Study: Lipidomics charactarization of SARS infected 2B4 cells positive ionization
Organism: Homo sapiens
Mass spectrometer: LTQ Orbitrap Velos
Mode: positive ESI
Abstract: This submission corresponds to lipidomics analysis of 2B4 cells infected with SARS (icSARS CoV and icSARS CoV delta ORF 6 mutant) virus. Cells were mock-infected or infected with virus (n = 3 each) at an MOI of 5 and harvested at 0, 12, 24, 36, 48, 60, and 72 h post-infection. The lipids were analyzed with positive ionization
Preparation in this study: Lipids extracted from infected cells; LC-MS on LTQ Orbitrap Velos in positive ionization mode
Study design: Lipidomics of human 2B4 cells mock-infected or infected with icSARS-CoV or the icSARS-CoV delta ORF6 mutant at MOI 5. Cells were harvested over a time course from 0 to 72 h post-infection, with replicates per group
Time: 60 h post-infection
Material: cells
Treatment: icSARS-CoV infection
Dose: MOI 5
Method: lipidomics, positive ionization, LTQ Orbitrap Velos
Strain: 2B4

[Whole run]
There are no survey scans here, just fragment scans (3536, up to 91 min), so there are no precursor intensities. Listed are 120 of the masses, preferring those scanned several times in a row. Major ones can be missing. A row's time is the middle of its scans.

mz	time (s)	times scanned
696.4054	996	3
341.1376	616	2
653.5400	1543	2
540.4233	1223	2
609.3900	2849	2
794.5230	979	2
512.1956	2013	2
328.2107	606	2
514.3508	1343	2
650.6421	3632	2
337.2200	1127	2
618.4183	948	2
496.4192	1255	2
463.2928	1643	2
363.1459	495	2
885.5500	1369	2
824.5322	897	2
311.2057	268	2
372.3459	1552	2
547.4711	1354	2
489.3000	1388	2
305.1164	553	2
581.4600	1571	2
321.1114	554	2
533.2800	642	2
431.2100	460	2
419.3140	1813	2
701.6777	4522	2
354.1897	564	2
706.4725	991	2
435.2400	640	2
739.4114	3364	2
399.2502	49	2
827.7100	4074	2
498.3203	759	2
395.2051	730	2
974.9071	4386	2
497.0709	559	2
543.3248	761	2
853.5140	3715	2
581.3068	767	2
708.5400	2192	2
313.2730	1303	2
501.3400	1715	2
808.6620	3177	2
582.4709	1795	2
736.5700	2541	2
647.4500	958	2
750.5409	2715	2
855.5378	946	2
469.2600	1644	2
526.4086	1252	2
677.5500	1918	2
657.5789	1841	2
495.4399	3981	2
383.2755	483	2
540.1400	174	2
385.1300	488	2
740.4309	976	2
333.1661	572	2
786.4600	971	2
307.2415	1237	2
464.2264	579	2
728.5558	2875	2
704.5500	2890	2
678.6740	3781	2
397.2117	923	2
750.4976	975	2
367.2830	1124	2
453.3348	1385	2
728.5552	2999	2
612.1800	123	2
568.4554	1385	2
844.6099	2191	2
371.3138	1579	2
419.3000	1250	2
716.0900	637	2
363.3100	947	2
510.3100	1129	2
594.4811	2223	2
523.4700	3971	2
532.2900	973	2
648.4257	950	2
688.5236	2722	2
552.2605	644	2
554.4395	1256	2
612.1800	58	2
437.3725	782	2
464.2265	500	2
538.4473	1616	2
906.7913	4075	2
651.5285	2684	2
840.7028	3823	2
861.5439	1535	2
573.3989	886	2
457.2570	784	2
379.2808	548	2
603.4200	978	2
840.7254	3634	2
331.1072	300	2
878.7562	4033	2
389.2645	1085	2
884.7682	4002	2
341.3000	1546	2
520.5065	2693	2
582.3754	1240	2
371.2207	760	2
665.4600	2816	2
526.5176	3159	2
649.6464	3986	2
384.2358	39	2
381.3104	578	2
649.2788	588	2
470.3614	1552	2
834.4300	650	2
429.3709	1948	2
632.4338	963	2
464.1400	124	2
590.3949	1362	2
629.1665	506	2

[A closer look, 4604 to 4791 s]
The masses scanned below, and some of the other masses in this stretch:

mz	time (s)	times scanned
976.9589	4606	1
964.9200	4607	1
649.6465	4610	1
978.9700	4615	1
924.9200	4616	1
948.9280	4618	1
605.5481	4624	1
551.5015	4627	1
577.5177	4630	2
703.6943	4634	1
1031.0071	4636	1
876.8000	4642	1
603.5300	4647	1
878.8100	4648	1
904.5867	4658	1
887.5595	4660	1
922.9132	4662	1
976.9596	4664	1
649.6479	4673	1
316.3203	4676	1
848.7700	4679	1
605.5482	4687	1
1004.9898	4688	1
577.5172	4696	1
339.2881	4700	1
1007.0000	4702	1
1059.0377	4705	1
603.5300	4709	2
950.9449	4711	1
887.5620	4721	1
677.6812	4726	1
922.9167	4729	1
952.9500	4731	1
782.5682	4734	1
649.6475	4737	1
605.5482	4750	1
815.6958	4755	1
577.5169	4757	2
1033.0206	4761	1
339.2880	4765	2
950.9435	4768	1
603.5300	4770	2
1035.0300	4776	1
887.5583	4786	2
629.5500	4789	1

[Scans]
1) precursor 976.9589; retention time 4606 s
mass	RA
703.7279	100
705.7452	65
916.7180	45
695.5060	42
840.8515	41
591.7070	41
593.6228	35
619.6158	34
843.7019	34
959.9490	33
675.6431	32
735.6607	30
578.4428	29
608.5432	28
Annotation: Tentative composition C63H126NO5+.

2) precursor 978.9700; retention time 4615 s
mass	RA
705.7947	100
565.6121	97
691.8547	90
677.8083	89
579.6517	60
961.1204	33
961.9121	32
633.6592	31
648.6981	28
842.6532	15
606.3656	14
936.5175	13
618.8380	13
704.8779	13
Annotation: Tentative composition C63H126NO5+. What was isolated is the M+2 isotope of that ion.

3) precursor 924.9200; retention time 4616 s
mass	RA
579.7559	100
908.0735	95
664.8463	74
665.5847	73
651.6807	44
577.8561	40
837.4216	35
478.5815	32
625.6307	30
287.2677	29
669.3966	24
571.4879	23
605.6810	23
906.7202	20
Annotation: Tentative composition C59H120NO5+. What was isolated is the M+2 isotope of that ion.

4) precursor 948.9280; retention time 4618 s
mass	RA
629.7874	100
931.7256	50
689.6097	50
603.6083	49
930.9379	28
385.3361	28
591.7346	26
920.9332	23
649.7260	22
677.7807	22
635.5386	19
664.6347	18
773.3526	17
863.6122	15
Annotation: Tentative composition C61H122NO5+. This scan alone may not settle the call.

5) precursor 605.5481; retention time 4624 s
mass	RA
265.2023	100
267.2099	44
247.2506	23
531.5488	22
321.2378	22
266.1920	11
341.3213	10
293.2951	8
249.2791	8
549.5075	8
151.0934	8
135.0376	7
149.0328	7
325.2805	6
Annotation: Composition C39H73O4+; not identified further. This scan alone may not settle the call.

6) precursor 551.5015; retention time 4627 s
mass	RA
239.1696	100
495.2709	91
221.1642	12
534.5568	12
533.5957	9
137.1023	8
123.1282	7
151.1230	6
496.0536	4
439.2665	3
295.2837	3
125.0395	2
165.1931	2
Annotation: Composition C35H67O4+; not identified further. This scan alone may not settle the call.

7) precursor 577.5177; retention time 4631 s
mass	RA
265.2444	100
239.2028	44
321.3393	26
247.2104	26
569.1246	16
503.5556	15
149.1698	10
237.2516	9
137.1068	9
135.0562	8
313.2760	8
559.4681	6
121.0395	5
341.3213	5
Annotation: Composition C37H69O4+; not identified further. This scan alone may not settle the call.

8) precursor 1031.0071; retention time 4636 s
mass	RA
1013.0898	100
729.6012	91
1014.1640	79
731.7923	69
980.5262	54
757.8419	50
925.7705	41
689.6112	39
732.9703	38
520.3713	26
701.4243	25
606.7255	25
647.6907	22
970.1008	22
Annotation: Tentative composition C67H132NO5+. This scan alone may not settle the call. Some main peaks are unassigned, so the spectrum may be mixed.

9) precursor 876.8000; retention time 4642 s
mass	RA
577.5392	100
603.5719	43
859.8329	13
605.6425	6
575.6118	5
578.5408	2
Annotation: Tentative composition C55H106NO6+. This scan alone may not settle the call. Estimated probability 0.81.
Fragment ions:
- 575.6118 C40H79O+
- 603.5719 C40H75O3+

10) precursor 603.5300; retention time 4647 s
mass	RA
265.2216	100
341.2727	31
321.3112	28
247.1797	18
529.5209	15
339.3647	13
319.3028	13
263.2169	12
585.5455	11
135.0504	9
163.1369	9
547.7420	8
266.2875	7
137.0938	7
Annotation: Composition C39H71O4+; not identified further. This scan alone may not settle the call. Some main peaks are unassigned, so the spectrum may be mixed.

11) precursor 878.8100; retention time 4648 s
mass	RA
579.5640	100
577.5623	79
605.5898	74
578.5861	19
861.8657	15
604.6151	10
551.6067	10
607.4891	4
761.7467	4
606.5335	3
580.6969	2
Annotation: Tentative composition C55H106NO6+. What was isolated is the M+2 isotope of that ion.

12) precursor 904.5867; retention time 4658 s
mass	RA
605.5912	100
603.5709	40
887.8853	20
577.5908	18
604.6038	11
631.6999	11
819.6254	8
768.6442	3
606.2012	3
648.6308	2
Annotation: Tentative composition C47H87NO13P+. Estimated probability 0.51.
Fragment ions:
- 577.5908 C39H77O2+
- 603.5709 C40H75O3+
- 604.6038 C40H78NO2+
- 605.5912 C43H75N+•

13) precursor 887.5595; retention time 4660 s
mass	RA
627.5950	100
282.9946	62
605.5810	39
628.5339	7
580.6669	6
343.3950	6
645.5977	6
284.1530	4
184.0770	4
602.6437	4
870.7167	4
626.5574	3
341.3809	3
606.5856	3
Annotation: Tentatively the lipid PI 38:4 (C47H83O13P, [M+H]+). This scan alone may not settle the call. Estimated probability 0.69.
Fragment ions:
- 645.5977 C46H77O+

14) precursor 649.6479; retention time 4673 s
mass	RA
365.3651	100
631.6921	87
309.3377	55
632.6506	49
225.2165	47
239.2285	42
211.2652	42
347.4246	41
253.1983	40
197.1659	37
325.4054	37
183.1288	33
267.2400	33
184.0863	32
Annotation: Unknown.

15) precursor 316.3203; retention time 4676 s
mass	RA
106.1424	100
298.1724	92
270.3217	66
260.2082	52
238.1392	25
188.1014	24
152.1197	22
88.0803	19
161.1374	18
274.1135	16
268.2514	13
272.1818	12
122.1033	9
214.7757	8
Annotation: Tentative composition C19H42NO2+.

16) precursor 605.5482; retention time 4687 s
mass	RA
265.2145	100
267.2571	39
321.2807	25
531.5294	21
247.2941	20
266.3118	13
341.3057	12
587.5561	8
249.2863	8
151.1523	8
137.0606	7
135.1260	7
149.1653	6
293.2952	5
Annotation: Tentative composition C39H73O4+.

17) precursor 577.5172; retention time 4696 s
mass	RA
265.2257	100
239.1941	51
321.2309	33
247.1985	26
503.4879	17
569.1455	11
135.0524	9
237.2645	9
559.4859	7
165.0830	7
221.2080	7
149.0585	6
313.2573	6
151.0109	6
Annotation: Composition C37H69O4+; not identified further. This scan alone may not settle the call. Some main peaks are unassigned, so the spectrum may be mixed.

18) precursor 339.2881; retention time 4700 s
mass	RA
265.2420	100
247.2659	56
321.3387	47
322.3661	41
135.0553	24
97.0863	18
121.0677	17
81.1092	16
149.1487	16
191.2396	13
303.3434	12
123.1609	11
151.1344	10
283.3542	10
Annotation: Composition C21H39O3+; not identified further. This scan alone may not settle the call. Some main peaks are unassigned, so the spectrum may be mixed.

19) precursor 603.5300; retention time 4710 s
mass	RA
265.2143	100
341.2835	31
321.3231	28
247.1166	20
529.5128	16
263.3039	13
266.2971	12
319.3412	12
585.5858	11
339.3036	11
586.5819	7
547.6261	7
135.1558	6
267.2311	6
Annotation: Composition C39H71O4+; not identified further. This scan alone may not settle the call.

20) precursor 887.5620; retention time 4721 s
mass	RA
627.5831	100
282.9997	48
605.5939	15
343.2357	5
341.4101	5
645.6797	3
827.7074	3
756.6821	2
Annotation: Tentatively the lipid PI 38:4 (C47H83O13P, [M+H]+). This scan alone may not settle the call. Estimated probability 0.69.
Fragment ions:
- 282.9997 C11H8O7P+

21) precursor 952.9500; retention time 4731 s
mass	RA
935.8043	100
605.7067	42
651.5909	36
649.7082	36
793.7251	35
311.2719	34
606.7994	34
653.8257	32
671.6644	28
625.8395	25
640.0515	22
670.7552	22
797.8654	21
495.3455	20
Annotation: Tentative composition C61H124NO5+. What was isolated is the M+2 isotope of that ion.

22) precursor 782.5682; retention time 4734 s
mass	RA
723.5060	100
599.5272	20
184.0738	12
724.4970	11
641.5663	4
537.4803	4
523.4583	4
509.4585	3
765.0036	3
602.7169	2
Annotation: Tentative composition C44H81NO8P+. Some main peaks are unassigned, so the spectrum may be mixed.

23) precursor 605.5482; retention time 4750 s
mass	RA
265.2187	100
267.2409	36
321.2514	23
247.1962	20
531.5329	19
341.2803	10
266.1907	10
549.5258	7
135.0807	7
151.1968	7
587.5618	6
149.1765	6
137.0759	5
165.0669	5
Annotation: Composition C39H73O4+; not identified further. This scan alone may not settle the call.

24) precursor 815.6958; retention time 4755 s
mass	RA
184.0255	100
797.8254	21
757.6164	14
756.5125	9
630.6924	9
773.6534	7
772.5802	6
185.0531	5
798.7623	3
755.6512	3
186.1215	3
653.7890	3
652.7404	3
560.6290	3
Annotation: Tentative composition C47H96N2O6P+.

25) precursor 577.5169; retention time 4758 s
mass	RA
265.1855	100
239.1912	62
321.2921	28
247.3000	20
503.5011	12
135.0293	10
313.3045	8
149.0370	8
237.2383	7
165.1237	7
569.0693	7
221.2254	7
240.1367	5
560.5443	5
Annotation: Composition C37H69O4+; not identified further. This scan alone may not settle the call. Some main peaks are unassigned, so the spectrum may be mixed.

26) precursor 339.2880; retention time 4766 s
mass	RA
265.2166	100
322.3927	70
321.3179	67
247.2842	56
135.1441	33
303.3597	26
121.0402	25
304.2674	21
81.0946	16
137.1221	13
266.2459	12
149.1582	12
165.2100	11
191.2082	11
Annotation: Tentative composition C21H39O3+. Some main peaks are unassigned, so the spectrum may be mixed.

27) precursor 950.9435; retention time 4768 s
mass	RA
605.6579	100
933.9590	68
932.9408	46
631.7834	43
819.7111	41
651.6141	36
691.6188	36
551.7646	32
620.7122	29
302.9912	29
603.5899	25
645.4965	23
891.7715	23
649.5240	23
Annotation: Tentatively the lipid Cer 61:0;O4 (C61H123NO5, [M+H]+).

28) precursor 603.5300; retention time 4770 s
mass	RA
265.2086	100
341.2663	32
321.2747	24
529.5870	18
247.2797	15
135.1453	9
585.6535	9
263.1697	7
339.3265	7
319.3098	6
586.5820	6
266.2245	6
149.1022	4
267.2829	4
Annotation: Tentative composition C39H71O4+. This scan alone may not settle the call. Some main peaks are unassigned, so the spectrum may be mixed.

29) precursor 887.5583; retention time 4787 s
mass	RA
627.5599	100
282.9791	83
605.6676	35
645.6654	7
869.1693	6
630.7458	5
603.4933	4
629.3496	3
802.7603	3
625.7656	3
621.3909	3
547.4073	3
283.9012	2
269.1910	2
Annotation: Composition C45H85NaO13P+; not identified further. This scan alone may not settle the call.

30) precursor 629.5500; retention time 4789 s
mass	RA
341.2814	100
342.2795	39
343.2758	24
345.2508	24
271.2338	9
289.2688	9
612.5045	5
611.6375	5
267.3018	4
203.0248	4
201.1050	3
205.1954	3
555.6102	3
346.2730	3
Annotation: Tentative composition C41H73O4+. This scan alone may not settle the call. Estimated probability 0.67.
Fragment ions:
- 341.2814 C24H37O+

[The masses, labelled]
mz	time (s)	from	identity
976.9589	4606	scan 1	tentatively C63H126NO5+
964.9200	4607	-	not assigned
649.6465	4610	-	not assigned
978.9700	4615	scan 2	perhaps an isotope peak of C63H126NO5+
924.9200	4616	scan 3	perhaps an isotope peak of C59H120NO5+
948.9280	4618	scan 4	tentatively C61H122NO5+
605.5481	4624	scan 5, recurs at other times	probably C39H73O4+ (perhaps background, or a peak's tail)
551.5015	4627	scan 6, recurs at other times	probably C35H67O4+ (perhaps background, or a peak's tail)
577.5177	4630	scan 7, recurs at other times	probably C37H69O4+ (perhaps background, or a peak's tail)
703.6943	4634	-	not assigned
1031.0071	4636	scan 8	tentatively C67H132NO5+ (the spectrum may be mixed)
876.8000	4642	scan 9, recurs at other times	tentatively C55H106NO6+ (perhaps background, or a peak's tail)
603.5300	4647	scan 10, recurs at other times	probably C39H71O4+ (the spectrum may be mixed) (perhaps background, or a peak's tail)
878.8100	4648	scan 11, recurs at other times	perhaps an isotope peak of C55H106NO6+ (perhaps background, or a peak's tail)
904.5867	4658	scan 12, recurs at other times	tentatively C47H87NO13P+ (perhaps background, or a peak's tail)
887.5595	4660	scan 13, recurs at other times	tentatively PI 38:4, C47H83O13P [M+H]+ (perhaps background, or a peak's tail)
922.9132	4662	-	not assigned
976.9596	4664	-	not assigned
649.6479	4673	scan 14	not assigned
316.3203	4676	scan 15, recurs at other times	tentatively C19H42NO2+ (perhaps background, or a peak's tail)
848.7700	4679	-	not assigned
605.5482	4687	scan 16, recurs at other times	tentatively C39H73O4+ (perhaps background, or a peak's tail)
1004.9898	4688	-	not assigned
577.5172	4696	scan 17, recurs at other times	probably C37H69O4+ (the spectrum may be mixed) (perhaps background, or a peak's tail)
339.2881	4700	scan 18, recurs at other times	probably C21H39O3+ (the spectrum may be mixed) (perhaps background, or a peak's tail)
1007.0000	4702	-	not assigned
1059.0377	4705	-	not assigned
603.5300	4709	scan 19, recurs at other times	probably C39H71O4+ (perhaps background, or a peak's tail)
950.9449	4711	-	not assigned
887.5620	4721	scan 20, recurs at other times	tentatively PI 38:4, C47H83O13P [M+H]+ (perhaps background, or a peak's tail)
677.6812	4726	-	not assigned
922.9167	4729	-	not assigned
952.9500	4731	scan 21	perhaps an isotope peak of C61H124NO5+
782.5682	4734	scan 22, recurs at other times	tentatively C44H81NO8P+ (the spectrum may be mixed) (perhaps background, or a peak's tail)
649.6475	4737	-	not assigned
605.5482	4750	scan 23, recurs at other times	probably C39H73O4+ (perhaps background, or a peak's tail)
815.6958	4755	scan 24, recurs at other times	tentatively C47H96N2O6P+ (perhaps background, or a peak's tail)
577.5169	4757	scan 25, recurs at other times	probably C37H69O4+ (the spectrum may be mixed) (perhaps background, or a peak's tail)
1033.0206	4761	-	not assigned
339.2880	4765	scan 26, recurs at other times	tentatively C21H39O3+ (the spectrum may be mixed) (perhaps background, or a peak's tail)
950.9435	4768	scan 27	tentatively Cer 61:0;O4, C61H123NO5 [M+H]+
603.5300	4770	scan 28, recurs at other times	tentatively C39H71O4+ (the spectrum may be mixed) (perhaps background, or a peak's tail)
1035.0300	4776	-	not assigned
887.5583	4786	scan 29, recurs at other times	probably C45H85NaO13P+ (perhaps background, or a peak's tail)
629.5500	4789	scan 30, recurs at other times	tentatively C41H73O4+ (perhaps background, or a peak's tail)